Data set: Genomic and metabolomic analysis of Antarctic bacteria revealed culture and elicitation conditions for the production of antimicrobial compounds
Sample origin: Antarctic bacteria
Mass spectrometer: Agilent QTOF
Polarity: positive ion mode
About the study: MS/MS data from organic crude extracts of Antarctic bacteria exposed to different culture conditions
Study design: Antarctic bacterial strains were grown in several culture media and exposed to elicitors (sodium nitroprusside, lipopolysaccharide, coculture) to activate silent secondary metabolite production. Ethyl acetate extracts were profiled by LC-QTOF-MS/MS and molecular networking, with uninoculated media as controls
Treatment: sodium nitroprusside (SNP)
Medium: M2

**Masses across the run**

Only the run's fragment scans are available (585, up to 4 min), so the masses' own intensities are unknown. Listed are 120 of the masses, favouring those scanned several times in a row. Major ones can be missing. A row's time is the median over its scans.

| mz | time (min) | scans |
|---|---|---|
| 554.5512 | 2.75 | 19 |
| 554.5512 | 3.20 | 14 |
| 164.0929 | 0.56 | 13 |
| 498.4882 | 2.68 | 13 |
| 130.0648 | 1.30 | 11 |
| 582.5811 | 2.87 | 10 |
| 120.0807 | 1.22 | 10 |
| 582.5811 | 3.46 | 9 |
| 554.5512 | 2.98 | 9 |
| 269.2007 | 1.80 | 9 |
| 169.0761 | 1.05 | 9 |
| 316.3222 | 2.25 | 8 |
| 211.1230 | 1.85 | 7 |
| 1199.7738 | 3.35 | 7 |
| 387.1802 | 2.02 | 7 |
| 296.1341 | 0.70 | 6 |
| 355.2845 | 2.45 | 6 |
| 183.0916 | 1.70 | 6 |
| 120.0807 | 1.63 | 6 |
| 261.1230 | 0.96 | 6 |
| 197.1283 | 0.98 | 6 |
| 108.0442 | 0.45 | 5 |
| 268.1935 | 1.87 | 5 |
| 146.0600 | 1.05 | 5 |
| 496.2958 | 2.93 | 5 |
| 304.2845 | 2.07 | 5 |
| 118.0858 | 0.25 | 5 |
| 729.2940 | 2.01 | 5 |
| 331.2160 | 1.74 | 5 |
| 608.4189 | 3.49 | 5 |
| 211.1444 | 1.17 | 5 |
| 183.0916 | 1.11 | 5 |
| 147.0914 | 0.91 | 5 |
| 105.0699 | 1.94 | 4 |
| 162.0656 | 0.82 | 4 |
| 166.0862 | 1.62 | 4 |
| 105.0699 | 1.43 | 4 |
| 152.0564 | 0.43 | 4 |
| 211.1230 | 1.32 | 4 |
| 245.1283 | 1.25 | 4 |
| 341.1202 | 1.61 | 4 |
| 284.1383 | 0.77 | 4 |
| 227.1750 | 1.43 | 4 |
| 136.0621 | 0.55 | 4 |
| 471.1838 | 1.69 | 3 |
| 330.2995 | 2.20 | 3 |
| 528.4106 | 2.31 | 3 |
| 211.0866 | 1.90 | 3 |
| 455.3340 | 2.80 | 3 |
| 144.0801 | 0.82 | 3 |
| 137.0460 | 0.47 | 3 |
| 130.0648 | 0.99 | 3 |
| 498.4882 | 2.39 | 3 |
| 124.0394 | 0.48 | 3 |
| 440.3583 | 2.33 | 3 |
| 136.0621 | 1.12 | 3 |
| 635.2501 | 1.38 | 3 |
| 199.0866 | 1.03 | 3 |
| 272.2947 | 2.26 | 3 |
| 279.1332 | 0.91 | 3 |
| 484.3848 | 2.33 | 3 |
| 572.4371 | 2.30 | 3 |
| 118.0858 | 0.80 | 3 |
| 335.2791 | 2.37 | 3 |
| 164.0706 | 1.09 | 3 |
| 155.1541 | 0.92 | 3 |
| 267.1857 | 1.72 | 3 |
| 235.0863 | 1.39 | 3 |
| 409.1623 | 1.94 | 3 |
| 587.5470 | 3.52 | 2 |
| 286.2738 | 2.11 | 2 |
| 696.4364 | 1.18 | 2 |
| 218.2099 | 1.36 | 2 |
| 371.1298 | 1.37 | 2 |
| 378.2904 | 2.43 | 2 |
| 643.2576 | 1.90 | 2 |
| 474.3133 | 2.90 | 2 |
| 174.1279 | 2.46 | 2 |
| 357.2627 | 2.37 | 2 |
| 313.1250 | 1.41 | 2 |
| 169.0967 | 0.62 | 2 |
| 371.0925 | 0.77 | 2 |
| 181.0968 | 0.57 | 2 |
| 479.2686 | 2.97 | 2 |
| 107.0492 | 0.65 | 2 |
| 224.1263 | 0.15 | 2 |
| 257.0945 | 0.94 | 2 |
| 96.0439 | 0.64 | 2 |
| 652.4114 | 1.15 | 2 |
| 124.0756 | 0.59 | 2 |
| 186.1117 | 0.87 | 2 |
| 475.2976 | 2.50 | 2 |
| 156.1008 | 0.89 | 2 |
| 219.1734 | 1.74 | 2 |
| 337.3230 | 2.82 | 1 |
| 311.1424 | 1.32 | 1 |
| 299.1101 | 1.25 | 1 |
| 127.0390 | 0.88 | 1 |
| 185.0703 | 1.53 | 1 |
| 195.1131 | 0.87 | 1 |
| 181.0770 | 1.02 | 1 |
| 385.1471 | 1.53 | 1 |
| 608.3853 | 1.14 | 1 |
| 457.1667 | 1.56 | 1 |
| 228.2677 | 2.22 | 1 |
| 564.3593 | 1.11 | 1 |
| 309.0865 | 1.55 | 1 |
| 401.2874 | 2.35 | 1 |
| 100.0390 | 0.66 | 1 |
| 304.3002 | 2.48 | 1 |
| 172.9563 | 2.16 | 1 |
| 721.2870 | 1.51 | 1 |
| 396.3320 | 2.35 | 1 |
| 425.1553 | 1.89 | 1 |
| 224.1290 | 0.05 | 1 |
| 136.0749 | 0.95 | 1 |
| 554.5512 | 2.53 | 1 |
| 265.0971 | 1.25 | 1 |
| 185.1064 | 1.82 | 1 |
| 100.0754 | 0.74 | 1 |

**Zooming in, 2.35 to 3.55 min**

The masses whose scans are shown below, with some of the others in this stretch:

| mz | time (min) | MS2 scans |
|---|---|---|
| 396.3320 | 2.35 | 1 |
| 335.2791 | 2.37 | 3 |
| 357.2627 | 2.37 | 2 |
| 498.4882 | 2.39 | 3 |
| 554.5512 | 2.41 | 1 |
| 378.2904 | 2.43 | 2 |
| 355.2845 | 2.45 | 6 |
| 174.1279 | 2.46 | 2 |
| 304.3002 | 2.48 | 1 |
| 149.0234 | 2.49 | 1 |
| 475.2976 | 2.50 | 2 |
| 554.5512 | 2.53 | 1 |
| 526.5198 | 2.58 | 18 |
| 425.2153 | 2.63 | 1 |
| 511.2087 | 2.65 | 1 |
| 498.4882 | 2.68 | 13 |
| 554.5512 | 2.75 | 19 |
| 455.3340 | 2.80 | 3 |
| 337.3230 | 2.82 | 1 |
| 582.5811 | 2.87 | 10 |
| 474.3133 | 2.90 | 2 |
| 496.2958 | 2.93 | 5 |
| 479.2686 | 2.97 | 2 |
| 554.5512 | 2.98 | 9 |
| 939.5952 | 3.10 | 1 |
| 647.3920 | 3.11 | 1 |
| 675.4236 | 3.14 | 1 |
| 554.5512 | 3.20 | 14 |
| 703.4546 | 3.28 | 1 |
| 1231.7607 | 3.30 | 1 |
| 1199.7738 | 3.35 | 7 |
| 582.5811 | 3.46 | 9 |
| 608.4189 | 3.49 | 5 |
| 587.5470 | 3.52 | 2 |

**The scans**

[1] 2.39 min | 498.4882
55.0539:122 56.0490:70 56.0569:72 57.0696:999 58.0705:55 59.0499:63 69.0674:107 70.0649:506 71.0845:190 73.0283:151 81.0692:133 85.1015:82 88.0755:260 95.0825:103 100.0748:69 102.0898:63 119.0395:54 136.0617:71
Ion formula C31H64NO3+; adduct and structure open.
Assigned peaks: 55.0539 C4H7+ | 57.0696 C4H9+ | 59.0499 C3H7O+ | 71.0845 C5H11+ | 73.0283 C3H5O2+ | 81.0692 C6H9+ | 85.1015 C6H13+

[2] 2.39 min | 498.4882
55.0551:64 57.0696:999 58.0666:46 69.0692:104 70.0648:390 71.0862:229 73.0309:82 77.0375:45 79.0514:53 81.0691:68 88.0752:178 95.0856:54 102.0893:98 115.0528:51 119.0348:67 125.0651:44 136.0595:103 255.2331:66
Ion formula C31H64NO3+; adduct and structure open.
Assigned peaks: 55.0551 C4H7+ | 57.0696 C4H9+ | 69.0692 C5H9+ | 71.0862 C5H11+ | 77.0375 C6H5+ | 81.0691 C6H9+ | 95.0856 C7H11+ | 255.2331 C16H31O2+

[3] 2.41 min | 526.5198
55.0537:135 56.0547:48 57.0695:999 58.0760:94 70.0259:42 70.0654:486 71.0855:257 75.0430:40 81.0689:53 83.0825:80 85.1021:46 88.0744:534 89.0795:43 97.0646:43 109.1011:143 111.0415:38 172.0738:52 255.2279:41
Ion formula C33H68NO3+; adduct and structure open.
Assigned peaks: 55.0537 C4H7+ | 57.0695 C4H9+ | 71.0855 C5H11+ | 75.0430 C3H7O2+ | 81.0689 C6H9+ | 85.1021 C6H13+ | 97.0646 C6H9O+ | 109.1011 C8H13+

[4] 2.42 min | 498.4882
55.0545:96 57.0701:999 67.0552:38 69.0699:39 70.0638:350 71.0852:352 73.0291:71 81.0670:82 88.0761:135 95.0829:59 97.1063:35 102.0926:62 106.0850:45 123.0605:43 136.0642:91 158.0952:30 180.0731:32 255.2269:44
Ion formula C31H64NO3+; adduct and structure open.
Assigned peaks: 55.0545 C4H7+ | 57.0701 C4H9+ | 71.0852 C5H11+ | 73.0291 C3H5O2+

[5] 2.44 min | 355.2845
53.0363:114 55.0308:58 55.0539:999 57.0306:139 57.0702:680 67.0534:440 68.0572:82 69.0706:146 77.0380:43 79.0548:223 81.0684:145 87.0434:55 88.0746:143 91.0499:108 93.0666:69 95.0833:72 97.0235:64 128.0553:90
Ion formula C21H39O4+; adduct and structure open.
Assigned peaks: 55.0539 C4H7+ | 57.0702 C4H9+ | 67.0534 C5H7+ | 69.0706 C5H9+ | 77.0380 C6H5+ | 79.0548 C6H7+ | 81.0684 C6H9+ | 87.0434 C4H7O2+

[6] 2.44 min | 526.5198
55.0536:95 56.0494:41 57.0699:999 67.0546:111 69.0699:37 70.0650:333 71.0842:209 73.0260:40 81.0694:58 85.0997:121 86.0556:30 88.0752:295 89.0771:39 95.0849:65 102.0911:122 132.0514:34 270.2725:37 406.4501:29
Ion formula C33H68NO3+; adduct and structure open.
Assigned peaks: 55.0536 C4H7+ | 57.0699 C4H9+ | 67.0546 C5H7+ | 71.0842 C5H11+ | 81.0694 C6H9+ | 85.0997 C6H13+ | 95.0849 C7H11+

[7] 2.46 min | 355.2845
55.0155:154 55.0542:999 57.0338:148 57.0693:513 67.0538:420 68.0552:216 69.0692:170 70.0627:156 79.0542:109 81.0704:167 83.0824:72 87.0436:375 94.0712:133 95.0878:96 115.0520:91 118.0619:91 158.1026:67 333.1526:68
Ion formula C21H39O4+; adduct and structure open.
Assigned peaks: 55.0542 C4H7+ | 57.0338 C3H5O+ | 57.0693 C4H9+ | 67.0538 C5H7+ | 69.0692 C5H9+ | 79.0542 C6H7+ | 81.0704 C6H9+ | 87.0436 C4H7O2+

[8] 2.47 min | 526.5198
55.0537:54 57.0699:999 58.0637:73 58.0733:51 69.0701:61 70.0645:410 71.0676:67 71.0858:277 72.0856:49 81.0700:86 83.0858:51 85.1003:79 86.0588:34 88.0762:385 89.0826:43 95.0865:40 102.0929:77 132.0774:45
Ion formula C33H68NO3+; adduct and structure open.
Assigned peaks: 55.0537 C4H7+ | 57.0699 C4H9+ | 69.0701 C5H9+ | 71.0858 C5H11+ | 81.0700 C6H9+ | 83.0858 C6H11+ | 85.1003 C6H13+ | 95.0865 C7H11+

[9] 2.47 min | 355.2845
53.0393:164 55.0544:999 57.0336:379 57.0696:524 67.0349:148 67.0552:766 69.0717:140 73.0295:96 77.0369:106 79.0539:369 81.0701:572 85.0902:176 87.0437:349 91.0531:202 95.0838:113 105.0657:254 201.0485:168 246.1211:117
Ion formula C21H39O4+; adduct and structure open.
Assigned peaks: 53.0393 C4H5+ | 55.0544 C4H7+ | 57.0336 C3H5O+ | 57.0696 C4H9+ | 67.0552 C5H7+ | 73.0295 C3H5O2+ | 77.0369 C6H5+ | 79.0539 C6H7+ | 81.0701 C6H9+ | 87.0437 C4H7O2+ | 91.0531 C7H7+ | 95.0838 C7H11+

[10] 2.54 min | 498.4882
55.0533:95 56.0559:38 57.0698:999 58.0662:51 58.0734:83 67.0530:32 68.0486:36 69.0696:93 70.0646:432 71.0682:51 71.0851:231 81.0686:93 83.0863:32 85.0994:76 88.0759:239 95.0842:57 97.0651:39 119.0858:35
Ion formula C31H64NO3+; adduct and structure open.
Assigned peaks: 55.0533 C4H7+ | 57.0698 C4H9+ | 69.0696 C5H9+ | 71.0851 C5H11+ | 81.0686 C6H9+ | 85.0994 C6H13+ | 95.0842 C7H11+

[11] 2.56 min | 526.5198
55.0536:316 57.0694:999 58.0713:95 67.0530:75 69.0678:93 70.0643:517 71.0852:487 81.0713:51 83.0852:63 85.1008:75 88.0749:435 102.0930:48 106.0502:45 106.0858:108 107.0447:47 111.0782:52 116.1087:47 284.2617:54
Ion formula C33H68NO3+; adduct and structure open.
Assigned peaks: 55.0536 C4H7+ | 57.0694 C4H9+ | 67.0530 C5H7+ | 71.0852 C5H11+ | 83.0852 C6H11+ | 85.1008 C6H13+

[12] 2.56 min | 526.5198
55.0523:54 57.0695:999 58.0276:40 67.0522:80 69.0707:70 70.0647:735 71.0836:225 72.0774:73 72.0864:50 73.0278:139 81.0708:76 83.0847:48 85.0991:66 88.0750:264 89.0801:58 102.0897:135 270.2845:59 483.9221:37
Ion formula C33H68NO3+; adduct and structure open.
Assigned peaks: 57.0695 C4H9+ | 69.0707 C5H9+ | 73.0278 C3H5O2+ | 81.0708 C6H9+ | 83.0847 C6H11+

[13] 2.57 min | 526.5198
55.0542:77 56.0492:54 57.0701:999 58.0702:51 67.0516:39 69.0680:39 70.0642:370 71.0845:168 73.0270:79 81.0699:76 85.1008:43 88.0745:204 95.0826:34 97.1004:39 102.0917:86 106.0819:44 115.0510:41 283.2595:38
Ion formula C33H68NO3+; adduct and structure open.
Assigned peaks: 55.0542 C4H7+ | 57.0701 C4H9+ | 71.0845 C5H11+ | 73.0270 C3H5O2+ | 81.0699 C6H9+ | 85.1008 C6H13+

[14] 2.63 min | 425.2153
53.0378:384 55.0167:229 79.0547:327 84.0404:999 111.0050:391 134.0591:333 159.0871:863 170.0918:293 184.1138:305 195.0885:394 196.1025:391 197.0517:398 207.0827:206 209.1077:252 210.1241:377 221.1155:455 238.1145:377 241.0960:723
Fragments with one fitting formula: 79.0547 C6H7+, 55.0167 C3H3O+.

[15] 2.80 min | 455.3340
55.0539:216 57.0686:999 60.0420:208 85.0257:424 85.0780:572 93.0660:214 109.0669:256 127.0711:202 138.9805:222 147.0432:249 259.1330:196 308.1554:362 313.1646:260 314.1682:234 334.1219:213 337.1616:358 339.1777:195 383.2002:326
Fragments with one fitting formula: 57.0686 C4H9+, 55.0539 C4H7+.

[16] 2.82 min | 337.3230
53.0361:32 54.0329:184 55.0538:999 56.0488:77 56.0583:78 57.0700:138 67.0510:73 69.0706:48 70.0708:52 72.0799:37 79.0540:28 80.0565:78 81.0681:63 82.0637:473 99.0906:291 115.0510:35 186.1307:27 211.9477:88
Fragments with one fitting formula: 99.0906 C5H11N2+, 57.0700 C4H9+, 56.0488 C3H6N+, 55.0538 C4H7+, 54.0329 C3H4N+. Candidate ion formulas, none certain: C21H41N2O+ 0.25.

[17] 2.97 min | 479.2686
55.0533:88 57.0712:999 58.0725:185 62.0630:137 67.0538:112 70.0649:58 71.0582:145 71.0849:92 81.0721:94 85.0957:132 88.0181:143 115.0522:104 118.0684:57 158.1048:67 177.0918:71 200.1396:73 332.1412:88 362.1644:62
Best ion formula, uncertain: C28H41NaO3P+. Another ion of the same compound would help confirm this.
Assigned peaks: 55.0533 C4H7+ | 57.0712 C4H9+ | 67.0538 C5H7+ | 71.0849 C5H11+

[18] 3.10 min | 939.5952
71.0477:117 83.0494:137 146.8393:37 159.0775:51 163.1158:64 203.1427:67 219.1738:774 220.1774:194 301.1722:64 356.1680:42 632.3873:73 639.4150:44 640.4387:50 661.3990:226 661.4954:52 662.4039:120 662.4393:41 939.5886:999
Tentatively CC(C)(C)c1cc(CCC(=O)OCC(CO)(COC(=O)CCc2cc(C(C)(C)C)c(O)c(C(C)(C)C)c2)COC(=O)CCc2cc(C(C)(C)C)c(O)c(C(C)(C)C)c2)cc(C(C)(C)C)c1O (C56H84O10, [M+Na]+). This scan alone may not settle the call.
Chance of each structure for C56H84O10 [M+Na]+: CC(C)(C)c1cc(CCC(=O)OCC(CO)(COC(=O)CCc2cc(C(C)(C)C)c(O)c(C(C)(C)C)c2)COC(=O)CCc2cc(C(C)(C)C)c(O)c(C(C)(C)C)c2)cc(C(C)(C)C)c1O: 0.62 | something else: 0.38
Assigned peaks: 71.0477 C4H7O+ | 83.0494 C5H7O+ | 159.0775 C9H12NaO+ | 203.1427 C14H19O+ | 219.1738 C15H23O+ | 639.4150 C37H60NaO7+ | 939.5886 precursor

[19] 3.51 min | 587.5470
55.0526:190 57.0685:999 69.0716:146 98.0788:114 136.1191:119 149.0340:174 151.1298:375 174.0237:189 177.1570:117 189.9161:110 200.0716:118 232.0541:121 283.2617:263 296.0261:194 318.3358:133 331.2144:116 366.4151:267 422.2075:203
Ion formula C36H72N2NaO2+; adduct and structure open. Another ion of the same compound would help confirm this.

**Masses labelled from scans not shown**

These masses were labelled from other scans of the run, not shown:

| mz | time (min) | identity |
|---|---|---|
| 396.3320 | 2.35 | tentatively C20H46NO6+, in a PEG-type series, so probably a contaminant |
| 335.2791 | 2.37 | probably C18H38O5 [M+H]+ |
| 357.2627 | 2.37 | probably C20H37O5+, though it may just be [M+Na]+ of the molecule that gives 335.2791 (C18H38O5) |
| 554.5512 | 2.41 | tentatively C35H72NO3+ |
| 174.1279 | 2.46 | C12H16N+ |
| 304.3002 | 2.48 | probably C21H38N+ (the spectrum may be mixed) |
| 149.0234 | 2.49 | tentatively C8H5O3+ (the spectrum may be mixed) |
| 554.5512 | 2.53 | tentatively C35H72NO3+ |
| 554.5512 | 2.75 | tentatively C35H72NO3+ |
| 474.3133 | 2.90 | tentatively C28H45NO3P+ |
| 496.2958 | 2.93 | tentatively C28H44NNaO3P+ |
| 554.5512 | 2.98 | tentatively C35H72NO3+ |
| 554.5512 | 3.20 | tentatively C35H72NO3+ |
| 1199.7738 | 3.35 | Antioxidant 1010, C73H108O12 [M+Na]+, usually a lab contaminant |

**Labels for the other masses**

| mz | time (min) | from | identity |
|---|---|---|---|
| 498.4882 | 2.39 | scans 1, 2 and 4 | C31H64NO3+ |
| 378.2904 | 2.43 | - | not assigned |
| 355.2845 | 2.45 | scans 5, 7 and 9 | C21H39O4+ |
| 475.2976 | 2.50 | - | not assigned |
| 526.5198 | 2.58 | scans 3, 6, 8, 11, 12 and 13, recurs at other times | C33H68NO3+ (perhaps background, or a peak's tail) |
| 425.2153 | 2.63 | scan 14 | not assigned |
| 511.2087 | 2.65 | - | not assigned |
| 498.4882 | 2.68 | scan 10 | C31H64NO3+ |
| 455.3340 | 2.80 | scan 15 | not assigned |
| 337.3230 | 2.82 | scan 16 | not assigned |
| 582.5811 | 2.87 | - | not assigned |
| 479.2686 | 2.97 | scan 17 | tentatively C28H41NaO3P+ |
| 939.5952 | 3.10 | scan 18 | tentatively CC(C)(C)c1cc(CCC(=O)OCC(CO)(COC(=O)CCc2cc(C(C)(C)C)c(O)c(C(C)(C)C)c2)COC(=O)CCc2cc(C(C)(C)C)c(O)c(C(C)(C)C)c2)cc(C(C)(C)C)c1O, C56H84O10 [M+Na]+, usually a lab contaminant |
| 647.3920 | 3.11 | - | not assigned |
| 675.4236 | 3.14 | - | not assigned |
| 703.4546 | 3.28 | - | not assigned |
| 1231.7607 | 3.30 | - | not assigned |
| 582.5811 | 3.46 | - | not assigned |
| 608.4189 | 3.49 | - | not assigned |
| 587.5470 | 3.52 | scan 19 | probably C36H72N2NaO2+ |